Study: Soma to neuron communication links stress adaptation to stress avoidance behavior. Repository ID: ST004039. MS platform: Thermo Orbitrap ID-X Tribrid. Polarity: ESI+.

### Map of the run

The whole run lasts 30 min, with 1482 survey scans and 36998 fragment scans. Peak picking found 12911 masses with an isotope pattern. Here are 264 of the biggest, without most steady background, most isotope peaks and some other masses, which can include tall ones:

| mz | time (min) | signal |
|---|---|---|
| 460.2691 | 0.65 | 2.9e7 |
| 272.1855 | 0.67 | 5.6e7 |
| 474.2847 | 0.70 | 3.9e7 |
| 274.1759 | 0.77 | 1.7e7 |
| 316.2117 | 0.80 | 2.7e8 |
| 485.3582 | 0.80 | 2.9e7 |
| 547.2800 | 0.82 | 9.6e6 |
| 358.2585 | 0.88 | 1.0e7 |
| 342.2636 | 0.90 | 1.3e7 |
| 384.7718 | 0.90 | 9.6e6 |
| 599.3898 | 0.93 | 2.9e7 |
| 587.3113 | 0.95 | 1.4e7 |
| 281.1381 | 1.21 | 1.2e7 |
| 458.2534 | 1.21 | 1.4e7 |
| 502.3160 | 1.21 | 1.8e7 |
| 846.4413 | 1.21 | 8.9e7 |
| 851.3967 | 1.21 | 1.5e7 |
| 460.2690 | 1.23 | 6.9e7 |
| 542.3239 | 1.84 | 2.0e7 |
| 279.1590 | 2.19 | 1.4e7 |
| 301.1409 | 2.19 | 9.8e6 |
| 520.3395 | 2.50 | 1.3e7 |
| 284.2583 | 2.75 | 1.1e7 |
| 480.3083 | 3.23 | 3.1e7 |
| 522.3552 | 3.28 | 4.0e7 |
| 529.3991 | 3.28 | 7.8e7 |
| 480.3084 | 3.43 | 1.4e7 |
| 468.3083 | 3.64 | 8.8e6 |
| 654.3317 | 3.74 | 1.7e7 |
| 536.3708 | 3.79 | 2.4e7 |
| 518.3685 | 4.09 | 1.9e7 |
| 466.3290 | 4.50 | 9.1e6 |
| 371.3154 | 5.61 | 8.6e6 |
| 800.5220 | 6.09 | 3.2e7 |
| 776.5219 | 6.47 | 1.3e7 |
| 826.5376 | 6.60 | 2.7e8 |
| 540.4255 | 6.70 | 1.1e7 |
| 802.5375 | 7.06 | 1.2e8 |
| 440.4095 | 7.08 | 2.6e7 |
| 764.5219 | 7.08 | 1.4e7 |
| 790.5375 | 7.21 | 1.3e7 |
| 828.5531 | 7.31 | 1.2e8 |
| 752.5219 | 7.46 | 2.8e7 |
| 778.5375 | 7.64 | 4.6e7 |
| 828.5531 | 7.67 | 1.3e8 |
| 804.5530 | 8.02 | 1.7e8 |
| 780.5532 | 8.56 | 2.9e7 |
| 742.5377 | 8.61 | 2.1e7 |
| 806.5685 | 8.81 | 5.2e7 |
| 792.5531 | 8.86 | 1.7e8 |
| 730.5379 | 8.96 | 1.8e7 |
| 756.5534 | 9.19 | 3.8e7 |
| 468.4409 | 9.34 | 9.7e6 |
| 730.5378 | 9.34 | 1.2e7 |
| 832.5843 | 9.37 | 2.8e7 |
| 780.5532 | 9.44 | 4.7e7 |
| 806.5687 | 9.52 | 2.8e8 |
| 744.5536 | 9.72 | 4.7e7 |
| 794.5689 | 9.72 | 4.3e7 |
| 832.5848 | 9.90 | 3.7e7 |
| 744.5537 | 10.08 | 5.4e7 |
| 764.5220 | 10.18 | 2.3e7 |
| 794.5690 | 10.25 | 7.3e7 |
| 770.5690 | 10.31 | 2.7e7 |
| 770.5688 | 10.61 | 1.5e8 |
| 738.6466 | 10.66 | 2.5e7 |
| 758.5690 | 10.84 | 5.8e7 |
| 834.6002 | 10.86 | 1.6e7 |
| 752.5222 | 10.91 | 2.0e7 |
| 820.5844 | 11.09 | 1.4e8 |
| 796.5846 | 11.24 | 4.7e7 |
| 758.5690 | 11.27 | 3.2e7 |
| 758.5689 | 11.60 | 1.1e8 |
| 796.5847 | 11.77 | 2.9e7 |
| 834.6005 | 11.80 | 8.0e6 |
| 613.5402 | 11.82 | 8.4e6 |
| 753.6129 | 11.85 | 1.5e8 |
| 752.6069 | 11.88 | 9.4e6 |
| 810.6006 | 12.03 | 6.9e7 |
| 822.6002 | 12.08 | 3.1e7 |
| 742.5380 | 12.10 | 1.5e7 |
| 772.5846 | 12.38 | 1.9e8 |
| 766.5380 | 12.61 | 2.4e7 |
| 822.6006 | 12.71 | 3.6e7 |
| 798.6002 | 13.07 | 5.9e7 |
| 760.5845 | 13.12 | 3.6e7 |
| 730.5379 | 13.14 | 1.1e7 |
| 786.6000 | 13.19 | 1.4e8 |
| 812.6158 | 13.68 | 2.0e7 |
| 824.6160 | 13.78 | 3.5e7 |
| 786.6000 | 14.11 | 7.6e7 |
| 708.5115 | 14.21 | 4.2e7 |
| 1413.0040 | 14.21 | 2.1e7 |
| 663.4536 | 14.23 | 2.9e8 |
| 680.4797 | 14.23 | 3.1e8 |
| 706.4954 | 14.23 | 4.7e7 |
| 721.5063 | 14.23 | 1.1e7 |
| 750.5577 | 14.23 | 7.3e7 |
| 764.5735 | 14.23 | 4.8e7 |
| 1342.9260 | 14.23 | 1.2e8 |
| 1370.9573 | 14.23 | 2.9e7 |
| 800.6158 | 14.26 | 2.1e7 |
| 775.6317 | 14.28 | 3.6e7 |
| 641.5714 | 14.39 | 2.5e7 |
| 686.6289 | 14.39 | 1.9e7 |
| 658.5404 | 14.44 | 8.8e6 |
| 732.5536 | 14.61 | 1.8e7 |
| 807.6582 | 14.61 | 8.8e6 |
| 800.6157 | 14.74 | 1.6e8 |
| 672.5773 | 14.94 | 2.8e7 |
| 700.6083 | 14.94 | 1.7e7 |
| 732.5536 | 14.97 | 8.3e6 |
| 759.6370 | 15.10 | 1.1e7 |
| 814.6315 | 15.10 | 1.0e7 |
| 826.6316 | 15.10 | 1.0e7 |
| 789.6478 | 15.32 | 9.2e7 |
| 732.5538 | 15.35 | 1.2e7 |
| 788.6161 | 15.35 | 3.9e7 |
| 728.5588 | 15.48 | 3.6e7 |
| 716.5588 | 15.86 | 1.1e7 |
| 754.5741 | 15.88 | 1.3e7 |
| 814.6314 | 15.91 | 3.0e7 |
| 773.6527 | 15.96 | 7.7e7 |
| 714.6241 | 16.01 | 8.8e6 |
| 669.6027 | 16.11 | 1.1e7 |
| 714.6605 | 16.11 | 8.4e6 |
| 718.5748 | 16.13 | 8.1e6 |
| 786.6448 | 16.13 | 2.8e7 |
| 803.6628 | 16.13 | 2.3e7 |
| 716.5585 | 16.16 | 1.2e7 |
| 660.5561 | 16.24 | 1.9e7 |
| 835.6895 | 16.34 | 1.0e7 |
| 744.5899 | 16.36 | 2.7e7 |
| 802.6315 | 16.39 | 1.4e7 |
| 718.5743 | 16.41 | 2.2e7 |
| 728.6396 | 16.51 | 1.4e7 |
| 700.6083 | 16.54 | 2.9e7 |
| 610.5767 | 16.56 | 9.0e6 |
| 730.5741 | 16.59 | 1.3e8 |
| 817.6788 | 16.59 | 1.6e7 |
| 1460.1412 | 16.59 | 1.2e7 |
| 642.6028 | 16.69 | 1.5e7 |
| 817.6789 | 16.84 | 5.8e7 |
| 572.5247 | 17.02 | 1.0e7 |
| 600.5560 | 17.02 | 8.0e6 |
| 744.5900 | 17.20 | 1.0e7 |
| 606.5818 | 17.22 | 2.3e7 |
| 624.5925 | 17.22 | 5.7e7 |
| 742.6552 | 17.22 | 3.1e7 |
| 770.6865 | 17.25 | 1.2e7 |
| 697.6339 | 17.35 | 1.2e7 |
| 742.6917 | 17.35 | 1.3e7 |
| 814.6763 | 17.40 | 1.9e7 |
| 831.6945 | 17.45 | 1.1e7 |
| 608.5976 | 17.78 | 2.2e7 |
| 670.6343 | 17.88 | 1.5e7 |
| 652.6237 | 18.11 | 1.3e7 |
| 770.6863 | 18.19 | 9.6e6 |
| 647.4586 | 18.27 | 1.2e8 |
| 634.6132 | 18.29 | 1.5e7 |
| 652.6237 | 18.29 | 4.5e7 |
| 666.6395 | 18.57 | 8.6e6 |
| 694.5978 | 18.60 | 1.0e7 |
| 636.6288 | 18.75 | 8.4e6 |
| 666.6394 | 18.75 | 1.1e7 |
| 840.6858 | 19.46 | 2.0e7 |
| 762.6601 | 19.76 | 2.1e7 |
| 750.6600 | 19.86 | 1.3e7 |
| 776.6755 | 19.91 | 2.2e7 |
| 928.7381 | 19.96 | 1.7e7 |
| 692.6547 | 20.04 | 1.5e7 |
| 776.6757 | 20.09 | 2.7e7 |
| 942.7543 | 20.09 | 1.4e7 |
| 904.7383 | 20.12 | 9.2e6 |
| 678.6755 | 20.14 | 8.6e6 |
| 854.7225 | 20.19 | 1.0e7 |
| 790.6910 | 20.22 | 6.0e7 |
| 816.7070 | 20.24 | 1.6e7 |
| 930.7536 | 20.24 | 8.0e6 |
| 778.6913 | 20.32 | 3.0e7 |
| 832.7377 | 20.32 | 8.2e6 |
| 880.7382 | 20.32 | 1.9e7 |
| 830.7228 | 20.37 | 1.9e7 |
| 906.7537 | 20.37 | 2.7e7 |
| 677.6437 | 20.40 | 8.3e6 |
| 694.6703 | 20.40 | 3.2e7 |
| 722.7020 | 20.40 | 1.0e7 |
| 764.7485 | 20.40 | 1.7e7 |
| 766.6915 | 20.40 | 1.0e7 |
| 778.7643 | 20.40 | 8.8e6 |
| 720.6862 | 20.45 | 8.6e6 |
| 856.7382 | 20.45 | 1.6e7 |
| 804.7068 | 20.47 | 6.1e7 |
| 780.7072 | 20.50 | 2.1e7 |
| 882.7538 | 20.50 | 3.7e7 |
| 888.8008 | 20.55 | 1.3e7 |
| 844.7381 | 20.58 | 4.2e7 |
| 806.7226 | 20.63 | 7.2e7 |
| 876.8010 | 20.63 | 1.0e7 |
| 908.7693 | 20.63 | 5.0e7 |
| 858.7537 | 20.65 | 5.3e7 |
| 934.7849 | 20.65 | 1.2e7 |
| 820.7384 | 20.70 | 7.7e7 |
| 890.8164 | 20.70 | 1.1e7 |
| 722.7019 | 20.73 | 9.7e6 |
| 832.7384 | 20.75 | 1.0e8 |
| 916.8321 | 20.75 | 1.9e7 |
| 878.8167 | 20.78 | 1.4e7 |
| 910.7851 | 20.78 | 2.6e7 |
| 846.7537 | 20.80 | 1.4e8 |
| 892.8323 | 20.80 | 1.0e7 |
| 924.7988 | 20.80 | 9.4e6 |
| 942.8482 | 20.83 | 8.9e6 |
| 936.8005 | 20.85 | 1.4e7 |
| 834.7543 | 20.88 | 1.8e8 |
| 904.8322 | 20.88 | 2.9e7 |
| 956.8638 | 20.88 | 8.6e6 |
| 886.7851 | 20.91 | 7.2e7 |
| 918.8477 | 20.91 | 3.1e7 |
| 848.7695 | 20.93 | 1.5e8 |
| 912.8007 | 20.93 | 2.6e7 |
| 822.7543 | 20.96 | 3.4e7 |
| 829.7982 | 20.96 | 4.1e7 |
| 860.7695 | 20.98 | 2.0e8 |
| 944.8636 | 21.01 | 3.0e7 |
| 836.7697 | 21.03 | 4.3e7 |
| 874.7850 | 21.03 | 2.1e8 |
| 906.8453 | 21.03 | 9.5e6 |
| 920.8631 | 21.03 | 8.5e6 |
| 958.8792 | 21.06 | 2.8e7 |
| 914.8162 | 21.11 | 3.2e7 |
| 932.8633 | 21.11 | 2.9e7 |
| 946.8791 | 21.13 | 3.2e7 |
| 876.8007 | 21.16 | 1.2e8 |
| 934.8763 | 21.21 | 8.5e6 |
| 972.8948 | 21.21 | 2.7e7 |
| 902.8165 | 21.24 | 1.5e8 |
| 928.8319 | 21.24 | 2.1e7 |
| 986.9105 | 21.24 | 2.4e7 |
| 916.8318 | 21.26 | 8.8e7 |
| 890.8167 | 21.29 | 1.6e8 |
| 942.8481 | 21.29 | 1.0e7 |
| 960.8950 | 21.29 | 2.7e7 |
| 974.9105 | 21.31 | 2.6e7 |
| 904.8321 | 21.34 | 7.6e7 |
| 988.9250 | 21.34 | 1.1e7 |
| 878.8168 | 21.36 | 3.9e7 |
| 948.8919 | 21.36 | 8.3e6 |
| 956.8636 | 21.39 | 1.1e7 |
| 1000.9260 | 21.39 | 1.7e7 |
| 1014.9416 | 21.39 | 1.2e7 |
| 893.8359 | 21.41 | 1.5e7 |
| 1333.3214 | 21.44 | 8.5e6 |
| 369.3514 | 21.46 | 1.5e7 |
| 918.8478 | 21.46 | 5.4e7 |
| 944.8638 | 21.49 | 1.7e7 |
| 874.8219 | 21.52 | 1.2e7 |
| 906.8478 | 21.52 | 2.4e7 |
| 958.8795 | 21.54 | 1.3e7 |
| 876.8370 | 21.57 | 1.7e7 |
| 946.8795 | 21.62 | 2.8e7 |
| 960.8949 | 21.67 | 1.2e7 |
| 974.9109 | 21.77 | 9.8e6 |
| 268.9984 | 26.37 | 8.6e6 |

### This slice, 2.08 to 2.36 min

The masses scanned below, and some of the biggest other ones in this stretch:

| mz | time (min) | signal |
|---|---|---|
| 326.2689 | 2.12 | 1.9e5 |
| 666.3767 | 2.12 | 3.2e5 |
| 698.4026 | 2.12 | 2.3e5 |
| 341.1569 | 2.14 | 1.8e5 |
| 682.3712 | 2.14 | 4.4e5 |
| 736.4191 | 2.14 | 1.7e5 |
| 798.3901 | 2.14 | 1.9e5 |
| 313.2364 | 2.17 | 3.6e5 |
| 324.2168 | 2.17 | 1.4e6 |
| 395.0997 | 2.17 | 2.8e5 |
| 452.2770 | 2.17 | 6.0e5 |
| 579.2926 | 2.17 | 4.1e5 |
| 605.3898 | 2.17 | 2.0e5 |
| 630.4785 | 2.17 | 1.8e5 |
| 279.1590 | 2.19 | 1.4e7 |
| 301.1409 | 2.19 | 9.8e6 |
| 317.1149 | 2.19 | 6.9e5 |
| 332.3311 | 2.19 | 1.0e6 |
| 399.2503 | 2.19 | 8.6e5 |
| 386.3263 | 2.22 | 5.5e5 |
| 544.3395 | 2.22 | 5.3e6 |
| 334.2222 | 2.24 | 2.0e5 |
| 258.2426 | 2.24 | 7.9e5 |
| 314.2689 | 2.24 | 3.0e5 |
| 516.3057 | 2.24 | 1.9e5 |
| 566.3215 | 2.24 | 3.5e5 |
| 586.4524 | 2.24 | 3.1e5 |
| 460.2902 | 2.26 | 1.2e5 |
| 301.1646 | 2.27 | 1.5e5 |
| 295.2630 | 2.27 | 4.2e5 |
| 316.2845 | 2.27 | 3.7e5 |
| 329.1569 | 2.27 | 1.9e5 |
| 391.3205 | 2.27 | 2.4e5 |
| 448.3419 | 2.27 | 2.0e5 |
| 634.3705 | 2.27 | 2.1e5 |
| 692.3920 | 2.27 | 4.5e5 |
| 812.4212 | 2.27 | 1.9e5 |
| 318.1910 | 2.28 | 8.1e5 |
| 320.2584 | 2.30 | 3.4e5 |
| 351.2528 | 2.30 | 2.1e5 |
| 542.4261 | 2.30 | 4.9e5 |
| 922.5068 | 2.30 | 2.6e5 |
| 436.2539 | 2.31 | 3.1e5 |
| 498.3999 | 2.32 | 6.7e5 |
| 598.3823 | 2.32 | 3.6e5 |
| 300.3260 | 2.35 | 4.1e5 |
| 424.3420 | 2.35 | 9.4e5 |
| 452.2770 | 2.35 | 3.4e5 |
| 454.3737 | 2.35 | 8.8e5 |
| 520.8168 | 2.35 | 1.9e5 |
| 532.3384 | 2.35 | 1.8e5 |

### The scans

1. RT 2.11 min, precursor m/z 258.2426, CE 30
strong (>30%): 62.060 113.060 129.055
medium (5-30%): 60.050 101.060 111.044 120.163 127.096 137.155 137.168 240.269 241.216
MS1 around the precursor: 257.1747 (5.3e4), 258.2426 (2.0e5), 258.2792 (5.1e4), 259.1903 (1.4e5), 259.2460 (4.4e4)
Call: Lipid: NAE 13:0 (C15H31NO2, [M+H]+).

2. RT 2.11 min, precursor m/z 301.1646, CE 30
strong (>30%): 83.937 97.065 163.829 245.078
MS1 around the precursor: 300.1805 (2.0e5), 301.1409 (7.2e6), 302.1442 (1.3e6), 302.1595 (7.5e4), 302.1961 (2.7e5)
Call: Best ion formula, uncertain: C15H25O6+. A better scan would help confirm this. The spectrum may be mixed.

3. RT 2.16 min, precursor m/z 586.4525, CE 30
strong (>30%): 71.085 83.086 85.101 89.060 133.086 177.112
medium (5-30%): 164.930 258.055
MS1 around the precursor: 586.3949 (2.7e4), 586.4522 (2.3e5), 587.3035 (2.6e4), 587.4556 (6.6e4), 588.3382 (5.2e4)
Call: Ion C29H64NO10+, likely [M+NH4]+ of C29H60O10; structure open. Confidence 0.94.
Structure candidates for C29H60O10 [M+NH4]+, most likely first:
CCCCCCCCCCCOCCOCCOCCOCCOCCOCCOCCOCCOCCO (0.50)
none of these (0.50)

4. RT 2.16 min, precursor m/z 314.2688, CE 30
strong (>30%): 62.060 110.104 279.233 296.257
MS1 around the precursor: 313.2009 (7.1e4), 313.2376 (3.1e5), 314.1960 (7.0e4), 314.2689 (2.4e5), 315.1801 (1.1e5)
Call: The ion is C18H36NO3+. Confidence 0.99.

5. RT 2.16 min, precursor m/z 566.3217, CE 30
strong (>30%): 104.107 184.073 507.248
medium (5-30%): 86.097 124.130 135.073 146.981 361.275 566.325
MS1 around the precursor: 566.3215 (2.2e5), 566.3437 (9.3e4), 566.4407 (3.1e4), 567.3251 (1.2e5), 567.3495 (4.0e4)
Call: The ion is C28H50NNaO7P+. Confidence 1.00. Likely class: Glycerophospholipids.

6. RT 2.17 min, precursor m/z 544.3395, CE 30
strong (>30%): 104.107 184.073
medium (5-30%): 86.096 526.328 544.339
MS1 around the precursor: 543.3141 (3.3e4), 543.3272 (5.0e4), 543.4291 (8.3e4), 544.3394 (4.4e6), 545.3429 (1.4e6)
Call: Level 3: LPC 20:4 | C28H50NO7P | [M+H]+.

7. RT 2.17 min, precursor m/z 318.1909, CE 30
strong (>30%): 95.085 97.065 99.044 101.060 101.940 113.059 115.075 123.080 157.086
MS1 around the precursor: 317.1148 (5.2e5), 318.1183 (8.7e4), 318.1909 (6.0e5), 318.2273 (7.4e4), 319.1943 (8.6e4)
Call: Best ion formula, uncertain: C15H28NO6+. Confidence 0.87.

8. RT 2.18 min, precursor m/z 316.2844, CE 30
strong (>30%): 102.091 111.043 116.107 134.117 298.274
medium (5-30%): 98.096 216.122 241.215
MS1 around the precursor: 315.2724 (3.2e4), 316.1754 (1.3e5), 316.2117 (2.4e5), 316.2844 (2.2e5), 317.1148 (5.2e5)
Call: Neutral losses: H2O to 298.274. Likely N,N-bis(2-hydroxypropyl)dodecanamide, CCCCCCCCCCCC(=O)N(CC(C)O)CC(C)O or a close isomer (C18H37NO3, [M+H]+). Confidence 0.74. Likely class: Fatty Acyls. The spectrum may be mixed.

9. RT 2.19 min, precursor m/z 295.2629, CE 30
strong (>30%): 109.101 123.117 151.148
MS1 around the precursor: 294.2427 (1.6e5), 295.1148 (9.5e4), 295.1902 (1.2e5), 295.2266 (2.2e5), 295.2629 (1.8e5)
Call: The ion is C19H35O2+. Confidence 0.99.
Structure candidates for C19H34O2 [M+H]+, most likely first:
methyl (2E,4E,6S)-4,6-dimethylhexadeca-2,4-dienoate, CCCCCCCCCCC(C)C=C(C)C=CC(=O)OC (0.09)
CC(C)(C)C(C)(C)C(=O)OC1(C)CC2CCC2(C)C1(C)C (0.04)
none of these (0.87)

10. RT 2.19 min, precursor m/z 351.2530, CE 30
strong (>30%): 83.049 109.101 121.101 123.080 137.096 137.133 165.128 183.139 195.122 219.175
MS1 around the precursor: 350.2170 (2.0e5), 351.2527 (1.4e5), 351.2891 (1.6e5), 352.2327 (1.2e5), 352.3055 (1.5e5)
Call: Ion C21H35O4+, likely [M+H]+ of C21H34O4; structure open. Confidence 0.89. The spectrum may be mixed.
Structure candidates for C21H34O4 [M+H]+, most likely first:
CCC1OC(=O)C(C)=CC(C)C(O)C(C)CC(C)C(=O)C(C)=CC1C (0.49)
CC1CCC(C(C)C)C2(C1)OCCC(CC1CC=CC(CC=O)O1)O2 (0.14)
C=C(CC)C(C)CC1CC(C)CC(C)C(=O)CC(O)C(C)=CC(=O)O1 (0.05)
none of these (0.32)

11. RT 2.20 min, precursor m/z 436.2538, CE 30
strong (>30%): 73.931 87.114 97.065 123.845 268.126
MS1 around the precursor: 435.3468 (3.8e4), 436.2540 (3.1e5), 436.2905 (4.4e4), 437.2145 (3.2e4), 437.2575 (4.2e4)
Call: Best ion formula, uncertain: C20H38NO9+. This ion alone may not settle the call. Much of the strong signal is not assigned to this ion.

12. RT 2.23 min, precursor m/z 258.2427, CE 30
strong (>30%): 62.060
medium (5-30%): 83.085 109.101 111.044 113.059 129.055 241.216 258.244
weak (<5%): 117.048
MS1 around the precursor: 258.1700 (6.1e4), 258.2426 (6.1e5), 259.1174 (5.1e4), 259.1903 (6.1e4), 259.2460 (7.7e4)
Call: Fragments are those of a N-acylethanolamine. Mass fits NAE 13:0, C15H31NO2, as [M+H]+.

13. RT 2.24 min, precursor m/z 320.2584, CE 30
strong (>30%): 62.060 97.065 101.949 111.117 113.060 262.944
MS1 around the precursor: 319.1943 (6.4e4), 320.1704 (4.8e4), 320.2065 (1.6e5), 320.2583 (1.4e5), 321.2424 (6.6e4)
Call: The ion is C20H34NO2+. Confidence 0.98. The spectrum may be mixed.

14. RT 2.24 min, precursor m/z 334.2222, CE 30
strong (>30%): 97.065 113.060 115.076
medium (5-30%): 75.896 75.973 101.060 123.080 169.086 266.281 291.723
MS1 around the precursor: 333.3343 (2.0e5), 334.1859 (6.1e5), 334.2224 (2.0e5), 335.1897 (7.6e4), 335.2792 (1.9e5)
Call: Ion C16H32NO6+, likely [M+NH4]+ of C16H28O6; structure open. Confidence 0.72. The spectrum may be mixed.

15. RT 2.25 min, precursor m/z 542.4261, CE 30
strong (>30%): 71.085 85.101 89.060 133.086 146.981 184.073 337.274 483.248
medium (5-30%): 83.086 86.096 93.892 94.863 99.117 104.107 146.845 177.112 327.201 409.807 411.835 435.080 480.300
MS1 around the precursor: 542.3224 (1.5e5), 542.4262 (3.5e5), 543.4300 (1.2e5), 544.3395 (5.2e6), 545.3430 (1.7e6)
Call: Small ions: 133.086 C6H13O3+, 89.060 C4H9O2+, 85.101 C6H13+, 83.086 C6H11+, 71.085 C5H11+. No confident formula. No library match.

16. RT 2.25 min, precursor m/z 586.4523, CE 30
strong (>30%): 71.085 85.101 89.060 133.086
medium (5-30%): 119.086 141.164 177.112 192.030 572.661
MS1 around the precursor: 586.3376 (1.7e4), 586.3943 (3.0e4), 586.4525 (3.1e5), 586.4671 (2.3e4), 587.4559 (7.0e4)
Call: Ion C29H64NO10+, likely [M+NH4]+ of C29H60O10; structure open. Confidence 0.95. Likely class: Organooxygen compounds.
Structure candidates for C29H60O10 [M+NH4]+, most likely first:
CCCCCCCCCCCOCCOCCOCCOCCOCCOCCOCCOCCOCCO (0.50)
none of these (0.50)

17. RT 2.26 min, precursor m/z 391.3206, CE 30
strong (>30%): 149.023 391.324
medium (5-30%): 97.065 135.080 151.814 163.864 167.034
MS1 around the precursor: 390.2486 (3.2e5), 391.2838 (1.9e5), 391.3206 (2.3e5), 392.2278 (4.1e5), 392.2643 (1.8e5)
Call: Small ions: 135.080 C9H11O+, 97.065 C6H9O+. No confident formula. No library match. The spectrum may be mixed.

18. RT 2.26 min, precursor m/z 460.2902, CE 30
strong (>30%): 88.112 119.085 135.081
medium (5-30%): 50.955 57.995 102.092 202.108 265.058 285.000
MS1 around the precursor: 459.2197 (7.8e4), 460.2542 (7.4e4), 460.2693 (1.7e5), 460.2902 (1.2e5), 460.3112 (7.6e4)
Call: Small ions: 119.085 C9H11+, 88.112 C5H14N+. No confident formula. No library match. The spectrum may be mixed.

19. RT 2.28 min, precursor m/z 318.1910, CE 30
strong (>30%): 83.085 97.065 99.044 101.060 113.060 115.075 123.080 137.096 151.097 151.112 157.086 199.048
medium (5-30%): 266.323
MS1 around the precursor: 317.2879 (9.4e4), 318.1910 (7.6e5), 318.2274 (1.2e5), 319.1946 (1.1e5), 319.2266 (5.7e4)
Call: Best ion formula, uncertain: C15H28NO6+. Confidence 0.87.

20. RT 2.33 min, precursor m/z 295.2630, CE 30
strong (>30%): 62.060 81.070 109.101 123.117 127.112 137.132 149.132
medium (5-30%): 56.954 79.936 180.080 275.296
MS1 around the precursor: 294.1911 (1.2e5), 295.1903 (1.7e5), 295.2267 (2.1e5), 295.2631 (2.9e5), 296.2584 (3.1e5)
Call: The ion is C19H35O2+. Confidence 0.94.
Structure candidates for C19H34O2 [M+H]+, most likely first:
methyl (2E,4E,6S)-4,6-dimethylhexadeca-2,4-dienoate, CCCCCCCCCCC(C)C=C(C)C=CC(=O)OC (0.10)
2-non-8-enyl-3-[[(2S,3R)-3-pentyloxiran-2-yl]methyl]oxirane, C=CCCCCCCCC1OC1CC1OC1CCCCC (0.07)
none of these (0.83)

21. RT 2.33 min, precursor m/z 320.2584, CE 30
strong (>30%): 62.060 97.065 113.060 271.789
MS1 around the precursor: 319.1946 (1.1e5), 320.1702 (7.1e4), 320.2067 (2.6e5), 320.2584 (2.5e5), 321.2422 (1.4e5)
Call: The ion is C20H34NO2+. Confidence 0.91.

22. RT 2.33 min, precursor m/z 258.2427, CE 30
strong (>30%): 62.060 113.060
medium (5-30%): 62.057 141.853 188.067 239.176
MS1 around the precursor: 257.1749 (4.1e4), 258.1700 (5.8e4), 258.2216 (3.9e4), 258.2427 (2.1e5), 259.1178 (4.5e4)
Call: Level 3: NAE 13:0 | C15H31NO2 | [M+H]+.

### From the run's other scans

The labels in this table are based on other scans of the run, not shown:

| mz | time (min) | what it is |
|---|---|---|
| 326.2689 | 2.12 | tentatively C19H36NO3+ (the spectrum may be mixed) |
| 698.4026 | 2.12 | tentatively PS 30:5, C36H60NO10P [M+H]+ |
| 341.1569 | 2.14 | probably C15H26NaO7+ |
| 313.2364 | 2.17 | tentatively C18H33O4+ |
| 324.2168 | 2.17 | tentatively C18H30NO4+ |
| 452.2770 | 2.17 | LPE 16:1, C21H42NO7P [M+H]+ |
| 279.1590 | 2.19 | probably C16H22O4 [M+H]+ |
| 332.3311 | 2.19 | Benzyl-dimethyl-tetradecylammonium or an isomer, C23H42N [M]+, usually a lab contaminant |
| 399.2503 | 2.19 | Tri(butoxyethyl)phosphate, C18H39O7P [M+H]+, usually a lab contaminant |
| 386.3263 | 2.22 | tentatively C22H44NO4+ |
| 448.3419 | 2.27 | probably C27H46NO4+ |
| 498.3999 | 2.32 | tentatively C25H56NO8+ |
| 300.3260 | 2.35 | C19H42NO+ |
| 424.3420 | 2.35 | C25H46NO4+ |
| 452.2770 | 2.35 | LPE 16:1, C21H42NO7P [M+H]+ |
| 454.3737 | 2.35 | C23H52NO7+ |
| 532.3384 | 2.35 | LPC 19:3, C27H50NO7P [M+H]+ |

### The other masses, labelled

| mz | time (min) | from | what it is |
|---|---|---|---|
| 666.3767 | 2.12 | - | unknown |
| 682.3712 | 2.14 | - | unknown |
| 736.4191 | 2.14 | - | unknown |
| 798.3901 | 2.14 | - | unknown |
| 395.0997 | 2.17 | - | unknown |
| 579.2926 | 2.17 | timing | probably [2M+Na]+ of the molecule that gives 279.1590 (C16H22O4) |
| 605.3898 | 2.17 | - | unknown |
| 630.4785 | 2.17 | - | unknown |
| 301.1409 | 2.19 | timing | probably [M+Na]+ of the molecule that gives 279.1590 (C16H22O4) |
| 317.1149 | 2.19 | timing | probably [M+K]+ of the molecule that gives 279.1590 (C16H22O4) |
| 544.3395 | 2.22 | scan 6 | LPC 20:4, C28H50NO7P [M+H]+ |
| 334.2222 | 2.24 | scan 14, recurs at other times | probably C16H28O6 [M+NH4]+ (the spectrum may be mixed) (perhaps background, or a peak's tail) |
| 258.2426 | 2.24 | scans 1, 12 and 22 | NAE 13:0, C15H31NO2 [M+H]+ |
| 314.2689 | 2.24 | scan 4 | C18H36NO3+ |
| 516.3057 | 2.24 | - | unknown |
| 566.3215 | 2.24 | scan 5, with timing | probably [M+Na]+ of the molecule that gives 544.3395 (LPC 20:4) |
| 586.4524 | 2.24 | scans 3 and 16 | probably C29H60O10 [M+NH4]+ |
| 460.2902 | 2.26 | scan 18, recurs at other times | unknown (perhaps background, or a peak's tail) |
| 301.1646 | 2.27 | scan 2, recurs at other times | tentatively C15H25O6+ (the spectrum may be mixed) (perhaps background, or a peak's tail) |
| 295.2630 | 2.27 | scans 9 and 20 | C19H35O2+ |
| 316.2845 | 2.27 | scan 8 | likely N,N-bis(2-hydroxypropyl)dodecanamide or an isomer, C18H37NO3 [M+H]+ (the spectrum may be mixed), usually a lab contaminant |
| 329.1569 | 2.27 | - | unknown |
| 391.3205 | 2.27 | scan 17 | unknown |
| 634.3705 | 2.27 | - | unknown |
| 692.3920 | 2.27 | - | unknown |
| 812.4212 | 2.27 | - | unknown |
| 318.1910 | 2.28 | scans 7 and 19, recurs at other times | tentatively C15H28NO6+ (perhaps background, or a peak's tail) |
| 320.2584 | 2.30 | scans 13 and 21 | C20H34NO2+ (the spectrum may be mixed) |
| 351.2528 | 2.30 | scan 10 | probably C21H34O4 [M+H]+ (the spectrum may be mixed) |
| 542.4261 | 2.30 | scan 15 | unknown |
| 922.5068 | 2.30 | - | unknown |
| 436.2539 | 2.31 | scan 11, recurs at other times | tentatively C20H38NO9+ (the spectrum may be mixed) (perhaps background, or a peak's tail) |
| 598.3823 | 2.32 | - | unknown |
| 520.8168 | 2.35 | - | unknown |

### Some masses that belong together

- At 2.19 min, 4 masses probably come from one molecule, C16H22O4: 279.1590 [M+H]+, 301.1409 [M+Na]+, 317.1149 [M+K]+ and 579.2926 [2M+Na]+.
- At 2.22 min, 2 masses probably come from one molecule, LPC 20:4 (C28H50NO7P): 544.3395 [M+H]+ and 566.3215 [M+Na]+.